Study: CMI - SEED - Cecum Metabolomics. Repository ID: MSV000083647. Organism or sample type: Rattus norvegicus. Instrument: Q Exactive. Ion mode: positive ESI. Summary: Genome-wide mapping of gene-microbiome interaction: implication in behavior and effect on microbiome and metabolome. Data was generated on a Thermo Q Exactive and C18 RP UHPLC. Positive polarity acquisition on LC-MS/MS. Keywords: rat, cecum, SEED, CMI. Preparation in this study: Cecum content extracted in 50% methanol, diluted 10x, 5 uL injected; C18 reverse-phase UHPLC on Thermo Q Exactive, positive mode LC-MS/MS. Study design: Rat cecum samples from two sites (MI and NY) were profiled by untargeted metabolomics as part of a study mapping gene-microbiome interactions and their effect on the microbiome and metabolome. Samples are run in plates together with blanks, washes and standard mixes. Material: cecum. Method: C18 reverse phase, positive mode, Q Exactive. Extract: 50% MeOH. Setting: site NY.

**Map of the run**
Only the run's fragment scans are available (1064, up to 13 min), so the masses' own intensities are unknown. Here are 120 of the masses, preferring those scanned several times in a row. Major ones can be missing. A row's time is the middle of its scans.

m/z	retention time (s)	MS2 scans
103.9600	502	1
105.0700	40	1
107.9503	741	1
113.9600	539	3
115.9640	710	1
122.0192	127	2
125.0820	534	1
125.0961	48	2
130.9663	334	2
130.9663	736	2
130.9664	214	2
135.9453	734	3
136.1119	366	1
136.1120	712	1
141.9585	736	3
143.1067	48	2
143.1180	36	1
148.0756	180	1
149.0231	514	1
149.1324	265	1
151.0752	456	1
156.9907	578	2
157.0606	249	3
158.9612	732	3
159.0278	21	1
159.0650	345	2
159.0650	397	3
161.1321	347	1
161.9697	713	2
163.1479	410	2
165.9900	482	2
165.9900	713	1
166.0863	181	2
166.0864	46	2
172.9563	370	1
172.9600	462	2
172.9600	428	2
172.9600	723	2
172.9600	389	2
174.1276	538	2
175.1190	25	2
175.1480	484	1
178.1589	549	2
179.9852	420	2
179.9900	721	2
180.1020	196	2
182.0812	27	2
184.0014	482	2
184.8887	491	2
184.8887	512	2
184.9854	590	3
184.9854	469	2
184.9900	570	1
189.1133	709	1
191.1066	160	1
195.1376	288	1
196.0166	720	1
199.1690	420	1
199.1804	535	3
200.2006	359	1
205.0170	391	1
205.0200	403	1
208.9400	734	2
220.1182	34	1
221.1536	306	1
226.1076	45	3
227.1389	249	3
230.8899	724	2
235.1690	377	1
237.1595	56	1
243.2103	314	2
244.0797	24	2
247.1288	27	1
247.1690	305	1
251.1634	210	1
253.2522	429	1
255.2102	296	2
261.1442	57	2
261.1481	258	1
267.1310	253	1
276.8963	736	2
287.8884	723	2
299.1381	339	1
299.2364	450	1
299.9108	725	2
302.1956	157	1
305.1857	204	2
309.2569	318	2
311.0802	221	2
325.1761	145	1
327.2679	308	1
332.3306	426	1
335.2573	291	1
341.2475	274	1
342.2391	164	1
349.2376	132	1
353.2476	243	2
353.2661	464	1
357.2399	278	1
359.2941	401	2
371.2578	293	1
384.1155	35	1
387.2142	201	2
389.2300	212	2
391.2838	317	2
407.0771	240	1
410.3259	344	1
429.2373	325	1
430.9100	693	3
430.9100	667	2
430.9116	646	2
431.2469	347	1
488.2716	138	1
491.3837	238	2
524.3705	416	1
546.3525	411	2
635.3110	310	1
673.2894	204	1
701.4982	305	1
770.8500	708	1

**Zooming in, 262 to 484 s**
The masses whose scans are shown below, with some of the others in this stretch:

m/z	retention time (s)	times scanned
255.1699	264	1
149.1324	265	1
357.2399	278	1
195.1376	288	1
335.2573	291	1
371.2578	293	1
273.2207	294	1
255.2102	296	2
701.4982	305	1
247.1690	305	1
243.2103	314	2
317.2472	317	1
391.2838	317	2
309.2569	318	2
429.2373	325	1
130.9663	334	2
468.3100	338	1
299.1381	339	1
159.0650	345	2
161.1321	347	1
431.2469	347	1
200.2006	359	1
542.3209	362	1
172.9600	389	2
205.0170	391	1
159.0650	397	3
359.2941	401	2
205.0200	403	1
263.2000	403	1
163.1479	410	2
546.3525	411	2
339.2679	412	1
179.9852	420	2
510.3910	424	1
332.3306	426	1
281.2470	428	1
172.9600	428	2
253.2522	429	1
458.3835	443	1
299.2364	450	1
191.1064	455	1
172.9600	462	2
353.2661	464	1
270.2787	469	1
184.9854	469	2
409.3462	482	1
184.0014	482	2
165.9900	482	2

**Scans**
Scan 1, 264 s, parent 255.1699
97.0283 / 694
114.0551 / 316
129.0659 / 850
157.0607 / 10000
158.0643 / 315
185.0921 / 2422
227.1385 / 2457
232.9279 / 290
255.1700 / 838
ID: Likely formula C13H22N2O3 ([M+H]+, ion C13H23N2O3+). Confidence 0.97. Class: Diazines.
Assigned peaks: 97.0283 C5H5O2+ | 129.0659 C5H9N2O2+ | 157.0607 C6H9N2O3+ | 185.0921 C8H13N2O3+ | 227.1385 C11H19N2O3+ | 255.1700 C13H23N2O3+ (precursor)
Structure candidates for C13H22N2O3 [M+H]+, most likely first: 1,5-diethyl-5-pentan-2-yl-1,3-diazinane-2,4,6-trione, CCCC(C)C1(CC)C(=O)NC(=O)N(CC)C1=O 13% | 5,5-diethyl-1-pentan-3-yl-1,3-diazinane-2,4,6-trione, CCC(CC)N1C(=O)NC(=O)C(CC)(CC)C1=O 4% | something else 83%

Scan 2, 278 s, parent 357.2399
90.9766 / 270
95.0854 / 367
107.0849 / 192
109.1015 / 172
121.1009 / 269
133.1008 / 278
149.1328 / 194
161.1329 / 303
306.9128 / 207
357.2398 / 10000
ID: Ion formula C21H34NaO3+; adduct and structure open. This ion alone may not settle the call. Confidence 0.91.
Assigned peaks: 95.0854 C7H11+ | 107.0849 C8H11+ | 109.1015 C8H13+ | 121.1009 C9H13+ | 133.1008 C10H13+ | 149.1328 C11H17+ | 161.1329 C12H17+ | 357.2398 C21H34NaO3+ (precursor)

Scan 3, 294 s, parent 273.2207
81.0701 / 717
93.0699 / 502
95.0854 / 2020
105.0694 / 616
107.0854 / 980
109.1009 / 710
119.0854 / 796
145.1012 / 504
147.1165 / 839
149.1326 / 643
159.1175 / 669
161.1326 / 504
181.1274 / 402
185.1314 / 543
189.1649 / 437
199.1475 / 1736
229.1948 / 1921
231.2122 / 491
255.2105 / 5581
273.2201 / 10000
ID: Ion formula C19H29O+; adduct and structure open. Confidence 1.00. Class: Steroids and steroid derivatives.
Assigned peaks: 81.0701 C6H9+ | 93.0699 C7H9+ | 95.0854 C7H11+ | 105.0694 C8H9+ | 107.0854 C8H11+ | 109.1009 C8H13+ | 119.0854 C9H11+ | 145.1012 C11H13+ | 147.1165 C11H15+ | 149.1326 C11H17+ | 159.1175 C12H15+ | 161.1326 C12H17+ | 199.1475 C15H19+ | 229.1948 C17H25+ | 255.2105 C19H27+ | 273.2201 C19H29O+ (precursor)

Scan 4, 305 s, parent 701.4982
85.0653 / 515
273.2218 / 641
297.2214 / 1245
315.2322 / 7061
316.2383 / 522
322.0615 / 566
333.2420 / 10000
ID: Best ion formula, uncertain: C42H69O8+. Confidence 0.78. Class: Steroids and steroid derivatives.
Assigned peaks: 85.0653 C5H9O+ | 273.2218 C19H29O+ | 297.2214 C21H29O+ | 315.2322 C21H31O2+ | 333.2420 C21H33O3+

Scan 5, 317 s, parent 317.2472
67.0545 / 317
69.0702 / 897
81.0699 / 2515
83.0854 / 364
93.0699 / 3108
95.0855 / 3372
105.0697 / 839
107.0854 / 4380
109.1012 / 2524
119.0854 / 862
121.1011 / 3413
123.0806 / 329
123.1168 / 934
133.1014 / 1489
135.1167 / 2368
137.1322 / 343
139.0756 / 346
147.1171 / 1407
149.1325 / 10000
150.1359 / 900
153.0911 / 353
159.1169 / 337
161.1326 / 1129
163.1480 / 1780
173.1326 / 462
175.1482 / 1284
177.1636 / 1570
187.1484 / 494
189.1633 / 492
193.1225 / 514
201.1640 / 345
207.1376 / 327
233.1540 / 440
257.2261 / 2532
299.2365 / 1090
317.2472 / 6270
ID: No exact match. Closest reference: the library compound, CC(=CCCC(C)C1CCC(C)C12CC=C(C)C(O)C2)CO ([M+H-H2O]+ 289.2526), shifted by +27.9949 (+CO). Ion formula C21H33O2+. The scaffold is a hypothesis.
Assigned peaks: 67.0545 C5H7+ | 69.0702 C5H9+ | 81.0699 C6H9+ | 83.0854 C6H11+ | 93.0699 C7H9+ | 95.0855 C7H11+ | 105.0697 C8H9+ | 107.0854 C8H11+ | 109.1012 C8H13+ | 119.0854 C9H11+ | 121.1011 C9H13+ | 123.0806 C8H11O+ | 123.1168 C9H15+ | 133.1014 C10H13+ | 135.1167 C10H15+ | 137.1322 C10H17+ | 147.1171 C11H15+ | 149.1325 C11H17+ | 159.1169 C12H15+ | 161.1326 C12H17+ | 163.1480 C12H19+ | 173.1326 C13H17+ | 175.1482 C13H19+ | 177.1636 C13H21+ | 187.1484 C14H19+ | 189.1633 C14H21+ | 193.1225 C12H17O2+ | 201.1640 C15H21+ | 299.2365 C21H31O+ | 317.2472 C21H33O2+ (precursor)

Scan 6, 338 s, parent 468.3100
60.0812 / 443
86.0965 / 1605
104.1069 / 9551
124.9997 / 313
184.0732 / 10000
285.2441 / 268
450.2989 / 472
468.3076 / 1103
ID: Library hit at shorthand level: LPC 14:0 | C22H47NO7P | [M]+. Class: lysophosphatidylcholine.
Assigned peaks: 60.0812 C3H10N+ | 86.0965 C5H12N+ | 104.1069 C5H14NO+ | 124.9997 C2H6O4P+ | 184.0732 C5H15NO4P+ | 450.2989 C22H45NO6P+ | 468.3076 C22H47NO7P+ (precursor)

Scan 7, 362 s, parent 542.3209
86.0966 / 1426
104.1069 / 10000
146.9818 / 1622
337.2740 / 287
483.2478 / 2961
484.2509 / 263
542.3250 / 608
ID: Likely formula C26H50NO7P ([M+Na]+, ion C26H50NNaO7P+). Confidence 0.99. Class: Glycerophospholipids.
Assigned peaks: 86.0966 C5H12N+ | 104.1069 C5H14NO+ | 146.9818 C2H5NaO4P+ | 483.2478 C23H41NaO7P+ | 542.3250 C26H50NNaO7P+ (precursor)

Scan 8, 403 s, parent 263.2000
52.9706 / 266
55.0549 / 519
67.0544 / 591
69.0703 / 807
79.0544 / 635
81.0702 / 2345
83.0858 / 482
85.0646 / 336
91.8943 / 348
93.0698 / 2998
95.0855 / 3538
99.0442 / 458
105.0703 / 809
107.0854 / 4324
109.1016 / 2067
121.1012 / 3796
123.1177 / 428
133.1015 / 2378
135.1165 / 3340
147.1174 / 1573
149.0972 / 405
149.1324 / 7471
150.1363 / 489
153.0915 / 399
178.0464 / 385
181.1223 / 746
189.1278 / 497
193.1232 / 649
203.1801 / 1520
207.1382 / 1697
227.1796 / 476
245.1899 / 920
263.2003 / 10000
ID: Ion formula C17H27O2+; adduct and structure open. Confidence 1.00.
Assigned peaks: 55.0549 C4H7+ | 67.0544 C5H7+ | 69.0703 C5H9+ | 79.0544 C6H7+ | 81.0702 C6H9+ | 83.0858 C6H11+ | 85.0646 C5H9O+ | 93.0698 C7H9+ | 95.0855 C7H11+ | 99.0442 C5H7O2+ | 105.0703 C8H9+ | 107.0854 C8H11+ | 109.1016 C8H13+ | 121.1012 C9H13+ | 123.1177 C9H15+ | 133.1015 C10H13+ | 135.1165 C10H15+ | 147.1174 C11H15+ | 149.1324 C11H17+ | 153.0915 C9H13O2+ | 181.1223 C11H17O2+ | 189.1278 C13H17O+ | 193.1232 C12H17O2+ | 203.1801 C15H23+ | 207.1382 C13H19O2+ | 227.1796 C17H23+ | 245.1899 C17H25O+ | 263.2003 C17H27O2+ (precursor)

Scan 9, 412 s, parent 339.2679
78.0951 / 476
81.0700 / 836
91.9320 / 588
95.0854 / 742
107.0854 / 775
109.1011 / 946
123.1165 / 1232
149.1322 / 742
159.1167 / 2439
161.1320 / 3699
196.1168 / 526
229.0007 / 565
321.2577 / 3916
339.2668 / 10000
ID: Ion formula C24H35O+; adduct and structure open. Confidence 0.94.
Assigned peaks: 81.0700 C6H9+ | 95.0854 C7H11+ | 107.0854 C8H11+ | 109.1011 C8H13+ | 123.1165 C9H15+ | 149.1322 C11H17+ | 159.1167 C12H15+ | 161.1320 C12H17+ | 321.2577 C24H33+ | 339.2668 C24H35O+ (precursor)

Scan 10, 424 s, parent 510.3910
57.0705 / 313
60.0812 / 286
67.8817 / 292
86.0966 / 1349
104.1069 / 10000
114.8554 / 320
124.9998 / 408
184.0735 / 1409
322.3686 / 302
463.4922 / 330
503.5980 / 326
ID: [M+H]+ of LPC O-18:0, C26H56NO6P; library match, given at the level the spectrum supports. The spectrum gives chain length, not branching or attachment site. Class: ether lysophosphatidylcholine.
Assigned peaks: 57.0705 C4H9+ | 60.0812 C3H10N+ | 86.0966 C5H12N+ | 104.1069 C5H14NO+ | 124.9998 C2H6O4P+ | 184.0735 C5H15NO4P+

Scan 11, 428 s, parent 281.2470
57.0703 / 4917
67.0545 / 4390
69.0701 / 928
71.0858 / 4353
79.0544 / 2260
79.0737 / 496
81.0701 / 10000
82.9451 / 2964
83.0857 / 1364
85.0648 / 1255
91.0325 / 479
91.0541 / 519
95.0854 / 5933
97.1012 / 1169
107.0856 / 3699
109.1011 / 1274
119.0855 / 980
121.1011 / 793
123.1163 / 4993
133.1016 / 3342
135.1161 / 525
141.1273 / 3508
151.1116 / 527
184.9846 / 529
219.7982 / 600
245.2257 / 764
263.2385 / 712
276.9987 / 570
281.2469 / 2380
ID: Ion formula C18H33O2+; adduct and structure open. Confidence 1.00. Class: Fatty Acyls.
Assigned peaks: 57.0703 C4H9+ | 67.0545 C5H7+ | 69.0701 C5H9+ | 71.0858 C5H11+ | 79.0544 C6H7+ | 81.0701 C6H9+ | 83.0857 C6H11+ | 85.0648 C5H9O+ | 91.0541 C7H7+ | 95.0854 C7H11+ | 97.1012 C7H13+ | 107.0856 C8H11+ | 109.1011 C8H13+ | 119.0855 C9H11+ | 121.1011 C9H13+ | 123.1163 C9H15+ | 133.1016 C10H13+ | 135.1161 C10H15+ | 141.1273 C9H17O+ | 151.1116 C10H15O+ | 245.2257 C18H29+ | 281.2469 C18H33O2+ (precursor)

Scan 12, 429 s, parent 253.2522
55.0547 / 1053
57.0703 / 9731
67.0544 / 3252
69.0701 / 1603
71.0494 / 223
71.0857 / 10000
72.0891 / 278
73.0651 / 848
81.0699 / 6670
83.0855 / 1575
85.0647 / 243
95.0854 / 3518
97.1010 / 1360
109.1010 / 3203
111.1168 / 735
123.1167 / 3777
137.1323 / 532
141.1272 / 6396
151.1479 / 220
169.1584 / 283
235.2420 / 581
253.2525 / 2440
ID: Ion formula C17H33O+; adduct and structure open. Confidence 1.00. Class: Fatty Acyls.
Assigned peaks: 55.0547 C4H7+ | 57.0703 C4H9+ | 67.0544 C5H7+ | 69.0701 C5H9+ | 71.0857 C5H11+ | 73.0651 C4H9O+ | 81.0699 C6H9+ | 83.0855 C6H11+ | 95.0854 C7H11+ | 97.1010 C7H13+ | 109.1010 C8H13+ | 111.1168 C8H15+ | 123.1167 C9H15+ | 137.1323 C10H17+ | 141.1272 C9H17O+ | 235.2420 C17H31+ | 253.2525 C17H33O+ (precursor)

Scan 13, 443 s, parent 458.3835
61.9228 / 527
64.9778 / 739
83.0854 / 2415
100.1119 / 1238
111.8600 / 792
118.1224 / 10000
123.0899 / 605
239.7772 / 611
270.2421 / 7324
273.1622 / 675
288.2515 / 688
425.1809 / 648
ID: Likely formula C26H51NO5 ([M+H]+, ion C26H52NO5+). Confidence 0.97. Class: Fatty Acyls.
Assigned peaks: 83.0854 C6H11+ | 100.1119 C6H14N+ | 118.1224 C6H16NO+ | 270.2421 C16H32NO2+

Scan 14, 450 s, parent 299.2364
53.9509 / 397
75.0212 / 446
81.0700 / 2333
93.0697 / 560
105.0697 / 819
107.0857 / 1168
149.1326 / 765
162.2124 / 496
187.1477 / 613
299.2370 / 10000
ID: Ion formula C21H31O+; adduct and structure open. Confidence 1.00. Class: Steroids and steroid derivatives.
Assigned peaks: 81.0700 C6H9+ | 93.0697 C7H9+ | 105.0697 C8H9+ | 107.0857 C8H11+ | 149.1326 C11H17+ | 187.1477 C14H19+ | 299.2370 C21H31O+ (precursor)
Structure candidates, most likely first: C#CC1=CCC2C3CCC4CC(O)CCC4(C)C3CCC12C as [M+H]+ 12% | C=CC1(O)CCC2C3CCC4=C=CCCC4(C)C3CCC21C as [M+H]+ 7% | 5beta-pregnan-3,20-dione, CC(=O)C1CCC2C3CCC4CC(=O)CCC4(C)C3CCC12C as [M+H-H2O]+ 4% | something else 77%

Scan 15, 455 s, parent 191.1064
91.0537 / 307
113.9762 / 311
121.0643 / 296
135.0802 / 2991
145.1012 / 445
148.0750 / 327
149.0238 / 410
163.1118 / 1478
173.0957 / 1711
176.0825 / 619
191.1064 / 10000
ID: Ion formula C12H15O2+; adduct and structure open. Confidence 1.00.
Assigned peaks: 91.0537 C7H7+ | 121.0643 C8H9O+ | 135.0802 C9H11O+ | 145.1012 C11H13+ | 163.1118 C11H15O+ | 173.0957 C12H13O+ | 176.0825 C11H12O2+• | 191.1064 C12H15O2+ (precursor)

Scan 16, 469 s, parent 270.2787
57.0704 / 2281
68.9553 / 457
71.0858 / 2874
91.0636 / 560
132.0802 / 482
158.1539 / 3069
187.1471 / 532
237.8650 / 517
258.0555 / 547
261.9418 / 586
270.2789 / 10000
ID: Likely formula C17H35NO ([M+H]+, ion C17H36NO+). Confidence 0.94.
Assigned peaks: 57.0704 C4H9+ | 71.0858 C5H11+ | 158.1539 C9H20NO+ | 270.2789 C17H36NO+ (precursor)
Structure candidates for C17H35NO [M+H]+, most likely first: N,N-bis(2-ethylhexyl)formamide, CCCCC(CC)CN(C=O)CC(CC)CCCC 28% | N,N-dioctylformamide, CCCCCCCCN(C=O)CCCCCCCC 6% | N-octylnonanamide, CCCCCCCCNC(=O)CCCCCCCC 4% | something else 62%

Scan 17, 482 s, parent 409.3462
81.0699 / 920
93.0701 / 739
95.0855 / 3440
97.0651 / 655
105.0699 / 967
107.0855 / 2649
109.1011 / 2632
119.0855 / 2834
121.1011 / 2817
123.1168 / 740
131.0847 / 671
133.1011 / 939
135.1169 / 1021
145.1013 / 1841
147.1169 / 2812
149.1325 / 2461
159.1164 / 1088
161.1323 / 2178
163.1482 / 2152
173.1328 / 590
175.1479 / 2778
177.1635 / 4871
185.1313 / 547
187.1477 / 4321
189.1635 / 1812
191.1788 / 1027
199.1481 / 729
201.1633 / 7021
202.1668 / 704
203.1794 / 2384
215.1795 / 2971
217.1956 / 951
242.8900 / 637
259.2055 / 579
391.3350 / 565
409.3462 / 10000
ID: Ion formula C29H45O+; adduct and structure open. Confidence 1.00.
Assigned peaks: 81.0699 C6H9+ | 93.0701 C7H9+ | 95.0855 C7H11+ | 97.0651 C6H9O+ | 105.0699 C8H9+ | 107.0855 C8H11+ | 109.1011 C8H13+ | 119.0855 C9H11+ | 121.1011 C9H13+ | 123.1168 C9H15+ | 131.0847 C10H11+ | 133.1011 C10H13+ | 135.1169 C10H15+ | 145.1013 C11H13+ | 147.1169 C11H15+ | 149.1325 C11H17+ | 159.1164 C12H15+ | 161.1323 C12H17+ | 163.1482 C12H19+ | 173.1328 C13H17+ | 175.1479 C13H19+ | 177.1635 C13H21+ | 187.1477 C14H19+ | 189.1635 C14H21+ | 191.1788 C14H23+ | 199.1481 C15H19+ | 201.1633 C15H21+ | 203.1794 C15H23+ | 215.1795 C16H23+ | 217.1956 C16H25+ | 259.2055 C18H27O+ | 391.3350 C29H43+ | 409.3462 C29H45O+ (precursor)

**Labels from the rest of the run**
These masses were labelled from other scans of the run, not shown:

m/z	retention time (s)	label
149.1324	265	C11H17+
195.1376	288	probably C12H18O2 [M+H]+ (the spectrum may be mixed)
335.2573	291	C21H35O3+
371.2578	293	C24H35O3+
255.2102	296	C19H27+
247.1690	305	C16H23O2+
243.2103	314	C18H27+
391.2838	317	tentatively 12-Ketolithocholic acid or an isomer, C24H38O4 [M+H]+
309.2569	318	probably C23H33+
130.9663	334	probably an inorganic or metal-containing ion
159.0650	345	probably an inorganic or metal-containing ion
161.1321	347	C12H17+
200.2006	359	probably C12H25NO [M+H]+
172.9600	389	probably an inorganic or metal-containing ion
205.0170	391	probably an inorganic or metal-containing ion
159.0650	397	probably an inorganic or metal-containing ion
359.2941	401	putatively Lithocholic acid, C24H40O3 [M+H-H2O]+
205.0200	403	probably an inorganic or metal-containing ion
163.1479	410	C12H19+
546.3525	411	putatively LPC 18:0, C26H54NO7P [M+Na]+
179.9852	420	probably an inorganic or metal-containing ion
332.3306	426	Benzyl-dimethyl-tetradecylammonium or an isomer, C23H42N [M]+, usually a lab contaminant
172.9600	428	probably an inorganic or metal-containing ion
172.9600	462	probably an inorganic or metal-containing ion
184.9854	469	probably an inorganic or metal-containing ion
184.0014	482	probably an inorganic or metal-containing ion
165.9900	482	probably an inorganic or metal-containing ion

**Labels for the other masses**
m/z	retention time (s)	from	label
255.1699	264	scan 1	probably C13H22N2O3 [M+H]+
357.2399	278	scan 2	probably C21H34NaO3+
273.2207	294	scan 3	C19H29O+
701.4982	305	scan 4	tentatively C42H69O8+
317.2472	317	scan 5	C21H33O2+
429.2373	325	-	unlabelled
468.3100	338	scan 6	putatively LPC 14:0, C22H47NO7P [M]+
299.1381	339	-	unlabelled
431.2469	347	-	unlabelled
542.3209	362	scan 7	probably C26H50NO7P [M+Na]+
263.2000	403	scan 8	C17H27O2+
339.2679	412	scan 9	C24H35O+
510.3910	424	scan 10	putatively LPC O-18:0, C26H56NO6P [M+H]+
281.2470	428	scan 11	C18H33O2+
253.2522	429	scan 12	C17H33O+
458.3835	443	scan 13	probably C26H51NO5 [M+H]+
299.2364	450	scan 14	C21H31O+
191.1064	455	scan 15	C12H15O2+
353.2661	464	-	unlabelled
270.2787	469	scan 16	probably C17H35NO [M+H]+
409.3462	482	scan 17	C29H45O+